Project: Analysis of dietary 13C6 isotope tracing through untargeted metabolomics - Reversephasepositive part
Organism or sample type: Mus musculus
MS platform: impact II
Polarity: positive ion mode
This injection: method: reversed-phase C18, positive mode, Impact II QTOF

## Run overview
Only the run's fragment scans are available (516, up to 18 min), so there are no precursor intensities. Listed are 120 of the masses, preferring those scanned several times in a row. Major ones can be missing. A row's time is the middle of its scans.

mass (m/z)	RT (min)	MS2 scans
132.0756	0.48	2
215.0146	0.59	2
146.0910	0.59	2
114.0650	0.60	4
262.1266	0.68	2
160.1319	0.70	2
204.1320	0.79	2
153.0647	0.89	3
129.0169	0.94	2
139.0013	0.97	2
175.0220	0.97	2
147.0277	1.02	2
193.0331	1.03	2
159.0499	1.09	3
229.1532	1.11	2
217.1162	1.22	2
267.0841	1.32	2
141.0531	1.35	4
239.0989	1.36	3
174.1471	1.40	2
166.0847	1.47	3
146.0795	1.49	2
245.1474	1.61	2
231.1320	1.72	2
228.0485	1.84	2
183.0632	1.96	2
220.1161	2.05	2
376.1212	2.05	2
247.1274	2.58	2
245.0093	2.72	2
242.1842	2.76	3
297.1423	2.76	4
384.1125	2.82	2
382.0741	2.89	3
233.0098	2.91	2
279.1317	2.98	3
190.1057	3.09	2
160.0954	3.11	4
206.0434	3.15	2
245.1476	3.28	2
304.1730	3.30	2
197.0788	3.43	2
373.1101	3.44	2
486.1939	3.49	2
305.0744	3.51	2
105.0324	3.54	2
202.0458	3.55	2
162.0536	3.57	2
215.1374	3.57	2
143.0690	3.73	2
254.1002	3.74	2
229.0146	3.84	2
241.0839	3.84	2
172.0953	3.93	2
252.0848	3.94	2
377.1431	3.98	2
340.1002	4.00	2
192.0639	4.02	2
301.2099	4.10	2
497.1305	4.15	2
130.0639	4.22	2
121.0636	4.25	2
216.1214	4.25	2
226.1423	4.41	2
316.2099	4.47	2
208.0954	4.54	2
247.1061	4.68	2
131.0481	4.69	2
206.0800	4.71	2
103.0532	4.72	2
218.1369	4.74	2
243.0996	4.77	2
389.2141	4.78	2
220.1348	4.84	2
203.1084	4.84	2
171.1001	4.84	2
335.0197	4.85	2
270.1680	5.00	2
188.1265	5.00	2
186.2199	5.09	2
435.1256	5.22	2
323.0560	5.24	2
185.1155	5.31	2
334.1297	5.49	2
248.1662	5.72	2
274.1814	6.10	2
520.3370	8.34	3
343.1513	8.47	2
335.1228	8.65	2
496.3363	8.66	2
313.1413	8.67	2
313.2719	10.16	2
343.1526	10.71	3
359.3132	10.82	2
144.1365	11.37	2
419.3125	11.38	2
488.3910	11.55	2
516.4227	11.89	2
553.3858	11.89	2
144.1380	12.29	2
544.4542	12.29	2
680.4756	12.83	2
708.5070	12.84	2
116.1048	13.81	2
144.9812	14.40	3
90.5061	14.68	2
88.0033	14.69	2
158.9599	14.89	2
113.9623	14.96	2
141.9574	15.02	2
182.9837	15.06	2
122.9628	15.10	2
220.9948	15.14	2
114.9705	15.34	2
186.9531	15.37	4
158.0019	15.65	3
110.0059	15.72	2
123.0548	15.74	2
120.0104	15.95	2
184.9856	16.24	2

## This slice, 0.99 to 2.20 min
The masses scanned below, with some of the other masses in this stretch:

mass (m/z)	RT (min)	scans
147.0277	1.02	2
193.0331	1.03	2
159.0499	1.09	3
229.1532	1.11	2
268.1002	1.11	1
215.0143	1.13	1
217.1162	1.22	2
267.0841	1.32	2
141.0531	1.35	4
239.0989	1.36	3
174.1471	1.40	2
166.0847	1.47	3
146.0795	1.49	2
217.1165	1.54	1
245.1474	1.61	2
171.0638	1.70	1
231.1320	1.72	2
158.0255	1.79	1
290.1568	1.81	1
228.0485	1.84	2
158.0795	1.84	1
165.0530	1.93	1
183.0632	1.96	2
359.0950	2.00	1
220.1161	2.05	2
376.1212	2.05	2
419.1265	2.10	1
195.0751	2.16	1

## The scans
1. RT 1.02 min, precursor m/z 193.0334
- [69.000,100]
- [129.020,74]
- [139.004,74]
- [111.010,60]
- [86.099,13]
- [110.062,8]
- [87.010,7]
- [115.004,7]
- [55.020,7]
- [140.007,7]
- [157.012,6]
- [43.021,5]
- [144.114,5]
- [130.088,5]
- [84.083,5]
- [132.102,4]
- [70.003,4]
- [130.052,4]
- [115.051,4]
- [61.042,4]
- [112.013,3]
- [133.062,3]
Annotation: Ion formula probably C6H9O7+. This ion alone may not settle the call. Some main peaks are unassigned, so the spectrum may be mixed.

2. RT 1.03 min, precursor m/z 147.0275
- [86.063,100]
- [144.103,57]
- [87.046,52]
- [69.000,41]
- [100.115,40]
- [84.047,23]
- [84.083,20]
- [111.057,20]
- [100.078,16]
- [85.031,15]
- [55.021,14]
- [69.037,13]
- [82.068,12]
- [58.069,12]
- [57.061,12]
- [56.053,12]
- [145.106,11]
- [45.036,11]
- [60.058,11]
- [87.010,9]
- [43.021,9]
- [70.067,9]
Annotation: Ion formula probably C5H7O5+. Some main peaks are unassigned, so the spectrum may be mixed.

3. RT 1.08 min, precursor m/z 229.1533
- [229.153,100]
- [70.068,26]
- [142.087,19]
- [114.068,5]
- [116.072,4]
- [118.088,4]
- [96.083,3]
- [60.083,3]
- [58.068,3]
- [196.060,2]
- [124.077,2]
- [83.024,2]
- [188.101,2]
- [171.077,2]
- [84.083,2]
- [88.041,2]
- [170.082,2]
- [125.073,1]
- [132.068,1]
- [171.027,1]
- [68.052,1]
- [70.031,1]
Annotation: Small ions: 83.024 C3H3N2O+.

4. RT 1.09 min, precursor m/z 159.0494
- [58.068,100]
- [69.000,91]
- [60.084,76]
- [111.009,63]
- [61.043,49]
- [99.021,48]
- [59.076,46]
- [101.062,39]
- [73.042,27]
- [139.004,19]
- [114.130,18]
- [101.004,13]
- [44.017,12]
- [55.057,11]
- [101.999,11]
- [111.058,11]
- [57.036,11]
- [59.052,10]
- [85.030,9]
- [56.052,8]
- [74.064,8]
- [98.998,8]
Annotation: Ion formula probably C4H7N4O3+. Some main peaks are unassigned, so the spectrum may be mixed.

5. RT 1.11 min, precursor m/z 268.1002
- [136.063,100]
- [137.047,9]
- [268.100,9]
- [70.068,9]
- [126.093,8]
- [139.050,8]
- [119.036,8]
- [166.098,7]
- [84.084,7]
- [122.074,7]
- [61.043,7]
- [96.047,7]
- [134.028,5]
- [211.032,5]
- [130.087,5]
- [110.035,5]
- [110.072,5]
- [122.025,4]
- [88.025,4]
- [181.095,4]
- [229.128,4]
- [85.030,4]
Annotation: [M+H]+ of C10H13N5O4; best candidate, uncertain: Adenosine, Nc1ncnc2c1ncn2C1OC(CO)C(O)C1O. A better scan would help confirm this.
Chance of each structure for C10H13N5O4 [M+H]+: Adenosine, Nc1ncnc2c1ncn2C1OC(CO)C(O)C1O: 0.58; other: 0.42
Assigned peaks: m/z 166.098 C8H12N3O+ loss of C2H2N2O3; m/z 139.050 C6H7N2O2+ loss of C4H7N3O2; m/z 137.047 C5H5N4O+ loss of C5H9NO3; m/z 136.063 C5H6N5+ loss of C5H8O4; m/z 130.087 C6H12NO2+ loss of C4H2N4O2; m/z 126.093 C7H12NO+ loss of C3H2N4O3; m/z 122.025 C6H4NO2+ loss of C4H10N4O2; m/z 119.036 C5H3N4+ loss of C5H11NO4; m/z 110.072 C5H8N3+ loss of C5H6N2O4; m/z 110.035 C4H4N3O+ loss of C6H10N2O3

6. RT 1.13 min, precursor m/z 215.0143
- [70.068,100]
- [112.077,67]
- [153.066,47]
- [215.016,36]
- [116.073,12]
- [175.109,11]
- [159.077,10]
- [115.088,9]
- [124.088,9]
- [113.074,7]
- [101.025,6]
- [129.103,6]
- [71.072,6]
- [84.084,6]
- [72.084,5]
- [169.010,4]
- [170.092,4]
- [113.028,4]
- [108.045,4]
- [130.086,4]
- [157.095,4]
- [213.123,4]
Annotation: Ion formula probably C6H8NaO7+. This spectrum alone may not be enough to confirm it. Some main peaks are unassigned, so the spectrum may be mixed.

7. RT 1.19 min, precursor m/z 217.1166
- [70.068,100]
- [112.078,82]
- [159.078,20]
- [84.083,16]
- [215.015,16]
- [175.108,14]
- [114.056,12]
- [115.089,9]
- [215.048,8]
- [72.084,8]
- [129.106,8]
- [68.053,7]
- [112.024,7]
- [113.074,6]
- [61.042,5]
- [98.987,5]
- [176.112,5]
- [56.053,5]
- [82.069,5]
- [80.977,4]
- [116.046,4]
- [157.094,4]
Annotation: Ion formula probably C9H17N2O4+. This spectrum alone may not be enough to confirm it. Some main peaks are unassigned, so the spectrum may be mixed.

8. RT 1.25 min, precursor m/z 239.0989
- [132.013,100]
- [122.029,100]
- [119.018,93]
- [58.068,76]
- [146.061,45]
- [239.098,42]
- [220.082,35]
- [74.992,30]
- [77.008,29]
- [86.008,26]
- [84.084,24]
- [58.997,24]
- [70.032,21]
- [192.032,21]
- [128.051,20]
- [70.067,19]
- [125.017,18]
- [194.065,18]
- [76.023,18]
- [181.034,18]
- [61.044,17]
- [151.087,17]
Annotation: No annotation.

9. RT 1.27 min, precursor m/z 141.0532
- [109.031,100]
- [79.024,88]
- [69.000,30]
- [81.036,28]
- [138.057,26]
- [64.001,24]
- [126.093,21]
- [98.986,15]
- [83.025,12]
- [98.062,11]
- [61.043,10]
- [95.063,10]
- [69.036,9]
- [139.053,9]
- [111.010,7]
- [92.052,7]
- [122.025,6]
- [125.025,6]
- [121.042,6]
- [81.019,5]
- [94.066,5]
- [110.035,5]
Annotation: C7H9O3+; most likely C7H8O3 as [M+H]+. No structure assigned. Some main peaks are unassigned, so the spectrum may be mixed.

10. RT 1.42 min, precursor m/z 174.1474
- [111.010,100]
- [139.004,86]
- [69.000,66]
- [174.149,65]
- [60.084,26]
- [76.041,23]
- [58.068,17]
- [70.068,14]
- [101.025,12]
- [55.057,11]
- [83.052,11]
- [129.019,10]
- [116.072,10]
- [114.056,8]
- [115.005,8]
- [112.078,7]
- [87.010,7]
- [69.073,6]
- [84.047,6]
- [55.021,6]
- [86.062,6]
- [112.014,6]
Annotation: Ion formula probably C9H20NO2+. Some main peaks are unassigned, so the spectrum may be mixed.

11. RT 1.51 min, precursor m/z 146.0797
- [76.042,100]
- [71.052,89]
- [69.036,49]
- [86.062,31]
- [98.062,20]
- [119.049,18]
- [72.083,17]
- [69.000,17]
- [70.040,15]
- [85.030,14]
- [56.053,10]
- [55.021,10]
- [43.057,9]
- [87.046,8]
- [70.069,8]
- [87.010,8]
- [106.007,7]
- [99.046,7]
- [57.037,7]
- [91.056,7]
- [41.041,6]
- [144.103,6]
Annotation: The ion is C6H12NO3+. Some main peaks are unassigned, so the spectrum may be mixed.

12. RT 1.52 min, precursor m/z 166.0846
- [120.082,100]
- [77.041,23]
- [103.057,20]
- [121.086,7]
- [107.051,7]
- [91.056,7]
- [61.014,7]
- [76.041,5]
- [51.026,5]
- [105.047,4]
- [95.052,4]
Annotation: C9H12NO2+; most likely C9H11NO2 as [M+H]+. No structure assigned. A better scan would help confirm this.
Assigned peaks: m/z 120.082 C8H10N+ loss of CH2O2

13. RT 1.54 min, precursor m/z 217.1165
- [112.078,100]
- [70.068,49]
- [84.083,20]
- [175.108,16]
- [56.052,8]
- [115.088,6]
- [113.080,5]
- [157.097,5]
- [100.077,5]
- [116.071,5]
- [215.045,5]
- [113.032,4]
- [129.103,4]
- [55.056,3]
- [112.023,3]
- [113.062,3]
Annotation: Ion formula probably C9H17N2O4+. This spectrum alone may not be enough to confirm it. Some main peaks are unassigned, so the spectrum may be mixed.

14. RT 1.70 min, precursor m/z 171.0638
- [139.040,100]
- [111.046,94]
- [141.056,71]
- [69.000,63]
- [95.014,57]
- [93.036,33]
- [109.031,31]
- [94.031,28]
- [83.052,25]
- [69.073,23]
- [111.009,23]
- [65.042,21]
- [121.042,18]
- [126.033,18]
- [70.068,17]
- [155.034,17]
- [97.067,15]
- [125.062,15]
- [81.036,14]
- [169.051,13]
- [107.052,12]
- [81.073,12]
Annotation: The ion is C8H11O4+.

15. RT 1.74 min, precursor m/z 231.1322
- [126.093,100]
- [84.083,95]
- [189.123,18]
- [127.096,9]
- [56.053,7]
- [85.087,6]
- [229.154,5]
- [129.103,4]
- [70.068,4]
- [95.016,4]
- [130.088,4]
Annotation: Precursor loses C2H2O to 189.123.

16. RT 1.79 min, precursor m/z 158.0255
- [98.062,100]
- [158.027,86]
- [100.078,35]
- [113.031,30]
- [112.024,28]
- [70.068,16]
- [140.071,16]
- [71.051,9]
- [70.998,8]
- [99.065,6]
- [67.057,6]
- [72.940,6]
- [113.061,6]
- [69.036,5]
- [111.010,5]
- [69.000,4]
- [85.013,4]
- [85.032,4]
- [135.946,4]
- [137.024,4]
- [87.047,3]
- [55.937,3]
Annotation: Ion formula probably C6H8NO2S+. This spectrum alone may not be enough to confirm it. Some main peaks are unassigned, so the spectrum may be mixed.

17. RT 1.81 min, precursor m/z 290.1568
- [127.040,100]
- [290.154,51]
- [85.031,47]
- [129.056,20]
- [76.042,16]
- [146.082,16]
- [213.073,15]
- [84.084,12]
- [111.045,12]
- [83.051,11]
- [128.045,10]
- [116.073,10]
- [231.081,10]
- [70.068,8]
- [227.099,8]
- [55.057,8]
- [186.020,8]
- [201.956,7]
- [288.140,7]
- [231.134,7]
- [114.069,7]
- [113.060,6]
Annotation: No confident match or formula.

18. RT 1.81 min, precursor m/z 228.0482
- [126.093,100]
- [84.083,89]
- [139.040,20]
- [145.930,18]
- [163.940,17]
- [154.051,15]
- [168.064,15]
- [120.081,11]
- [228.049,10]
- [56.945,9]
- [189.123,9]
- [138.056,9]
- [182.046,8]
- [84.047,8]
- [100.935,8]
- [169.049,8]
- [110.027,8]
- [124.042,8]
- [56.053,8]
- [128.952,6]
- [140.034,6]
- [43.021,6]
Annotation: Ion formula probably C9H10NO6+. This spectrum alone may not be enough to confirm it. Some main peaks are unassigned, so the spectrum may be mixed.

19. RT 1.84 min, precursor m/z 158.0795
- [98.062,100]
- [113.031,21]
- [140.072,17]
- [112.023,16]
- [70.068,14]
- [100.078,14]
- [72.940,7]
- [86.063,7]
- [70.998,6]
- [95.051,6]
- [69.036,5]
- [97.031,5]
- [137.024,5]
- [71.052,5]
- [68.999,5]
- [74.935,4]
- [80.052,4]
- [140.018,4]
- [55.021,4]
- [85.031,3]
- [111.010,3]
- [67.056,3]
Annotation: The ion is C7H12NO3+. Some main peaks are unassigned, so the spectrum may be mixed.

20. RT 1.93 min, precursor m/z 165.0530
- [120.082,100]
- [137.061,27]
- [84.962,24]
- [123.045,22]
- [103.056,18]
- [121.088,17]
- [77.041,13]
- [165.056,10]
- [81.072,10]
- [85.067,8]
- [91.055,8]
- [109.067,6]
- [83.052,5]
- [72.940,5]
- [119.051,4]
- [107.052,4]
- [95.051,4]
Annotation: Precursor loses CO to 137.061, C2H2O to 123.045.

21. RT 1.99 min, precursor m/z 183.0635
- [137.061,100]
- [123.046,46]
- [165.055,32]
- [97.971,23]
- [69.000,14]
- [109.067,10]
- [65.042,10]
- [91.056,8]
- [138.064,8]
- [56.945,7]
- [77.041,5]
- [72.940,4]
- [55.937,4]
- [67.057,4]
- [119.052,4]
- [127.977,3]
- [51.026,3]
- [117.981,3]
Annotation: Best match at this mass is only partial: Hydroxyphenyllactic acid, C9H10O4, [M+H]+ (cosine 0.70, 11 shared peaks). Candidate ion formulas, none certain: C9H11O4+ 0.98. Top candidate: [M+H]+ of C9H10O4. Assuming C9H11O4+: peaks explained: 165.055 C9H9O3+, 137.061 C8H9O2+, 123.046 C7H7O2+. Precursor loses H2O to 165.055, CH2O2 to 137.061, C2H4O2 to 123.046.

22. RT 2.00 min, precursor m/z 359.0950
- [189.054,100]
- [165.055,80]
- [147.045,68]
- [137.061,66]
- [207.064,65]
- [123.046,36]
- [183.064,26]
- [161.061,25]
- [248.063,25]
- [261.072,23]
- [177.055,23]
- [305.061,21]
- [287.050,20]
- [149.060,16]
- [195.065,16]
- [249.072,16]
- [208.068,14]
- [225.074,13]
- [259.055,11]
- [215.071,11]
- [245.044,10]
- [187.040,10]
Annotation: Ion formula probably C15H19O10+.

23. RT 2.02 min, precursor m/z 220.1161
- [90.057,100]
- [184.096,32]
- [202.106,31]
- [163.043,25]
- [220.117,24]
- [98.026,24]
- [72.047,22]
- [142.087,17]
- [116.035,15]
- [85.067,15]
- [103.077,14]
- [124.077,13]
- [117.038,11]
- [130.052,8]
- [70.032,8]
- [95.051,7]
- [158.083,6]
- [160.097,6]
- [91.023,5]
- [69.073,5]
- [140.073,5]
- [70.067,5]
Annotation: Unknown.

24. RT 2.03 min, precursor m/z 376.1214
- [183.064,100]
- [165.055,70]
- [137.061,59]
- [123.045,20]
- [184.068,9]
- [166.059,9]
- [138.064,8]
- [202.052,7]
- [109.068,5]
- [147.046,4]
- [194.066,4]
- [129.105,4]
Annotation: C15H22NO10+; most likely C15H18O10 as [M+NH4]+. No structure assigned. Likely class: Organooxygen compounds.
Chance of each structure for C15H18O10 [M+NH4]+: O=C(O)CCc1cc(O)cc(OC2OC(C(=O)O)C(O)C(O)C2O)c1: 0.08; O=C(CCc1cc(O)cc(O)c1)OC1OC(C(=O)O)C(O)C(O)C1O (in silico): 0.03; other: 0.89
Assigned peaks: m/z 202.052 C11H8NO3+; m/z 165.055 C9H9O3+; m/z 147.046 C9H7O2+; m/z 137.061 C8H9O2+; m/z 123.045 C7H7O2+

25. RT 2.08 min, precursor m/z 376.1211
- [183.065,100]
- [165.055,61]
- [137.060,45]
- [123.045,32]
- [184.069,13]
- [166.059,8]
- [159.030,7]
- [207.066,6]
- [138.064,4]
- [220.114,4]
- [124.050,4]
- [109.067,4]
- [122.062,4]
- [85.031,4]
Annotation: C15H22NO10+; most likely C15H18O10 as [M+NH4]+. No structure assigned. Likely class: Organooxygen compounds.
Chance of each structure for C15H18O10 [M+NH4]+: O=C(O)CCc1cc(O)cc(OC2OC(C(=O)O)C(O)C(O)C2O)c1: 0.08; O=C(CCc1cc(O)cc(O)c1)OC1OC(C(=O)O)C(O)C(O)C1O (in silico): 0.03; other: 0.89
Assigned peaks: m/z 207.066 C11H11O4+ loss of C4H11NO6; m/z 165.055 C9H9O3+; m/z 159.030 C6H7O5+; m/z 137.060 C8H9O2+; m/z 123.045 C7H7O2+

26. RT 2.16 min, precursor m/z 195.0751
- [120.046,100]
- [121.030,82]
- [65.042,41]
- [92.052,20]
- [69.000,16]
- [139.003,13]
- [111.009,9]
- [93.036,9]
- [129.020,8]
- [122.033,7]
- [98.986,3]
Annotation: Ion formula probably C9H11N2O3+. This spectrum alone may not be enough to confirm it. Some main peaks are unassigned, so the spectrum may be mixed.

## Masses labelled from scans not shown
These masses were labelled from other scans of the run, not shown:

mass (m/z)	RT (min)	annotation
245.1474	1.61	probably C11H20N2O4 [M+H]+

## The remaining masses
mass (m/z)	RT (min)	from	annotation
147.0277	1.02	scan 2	tentatively C5H7O5+ (the spectrum may be mixed)
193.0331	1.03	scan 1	tentatively C6H9O7+ (the spectrum may be mixed)
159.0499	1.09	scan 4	tentatively C4H7N4O3+ (the spectrum may be mixed)
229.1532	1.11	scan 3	unknown
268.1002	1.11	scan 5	tentatively Adenosine, C10H13N5O4 [M+H]+
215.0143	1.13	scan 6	tentatively C6H8NaO7+ (the spectrum may be mixed)
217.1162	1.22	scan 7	tentatively C9H17N2O4+ (the spectrum may be mixed)
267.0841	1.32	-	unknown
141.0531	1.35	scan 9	probably C7H8O3 [M+H]+ (the spectrum may be mixed)
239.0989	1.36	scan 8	unknown
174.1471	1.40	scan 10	tentatively C9H20NO2+ (the spectrum may be mixed)
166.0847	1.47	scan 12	probably C9H11NO2 [M+H]+
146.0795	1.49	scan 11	probably C6H12NO3+ (the spectrum may be mixed)
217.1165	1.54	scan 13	tentatively C9H17N2O4+ (the spectrum may be mixed)
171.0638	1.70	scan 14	probably C8H11O4+
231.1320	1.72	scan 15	unknown
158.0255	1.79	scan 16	tentatively C6H8NO2S+ (the spectrum may be mixed)
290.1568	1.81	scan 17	unknown
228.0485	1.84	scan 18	tentatively C9H10NO6+ (the spectrum may be mixed)
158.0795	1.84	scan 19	probably C7H12NO3+ (the spectrum may be mixed)
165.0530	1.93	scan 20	unknown
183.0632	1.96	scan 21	unknown
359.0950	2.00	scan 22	tentatively C15H19O10+
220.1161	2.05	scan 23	unknown
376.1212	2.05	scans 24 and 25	probably C15H18O10 [M+NH4]+
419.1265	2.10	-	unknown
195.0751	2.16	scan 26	tentatively C9H11N2O3+ (the spectrum may be mixed)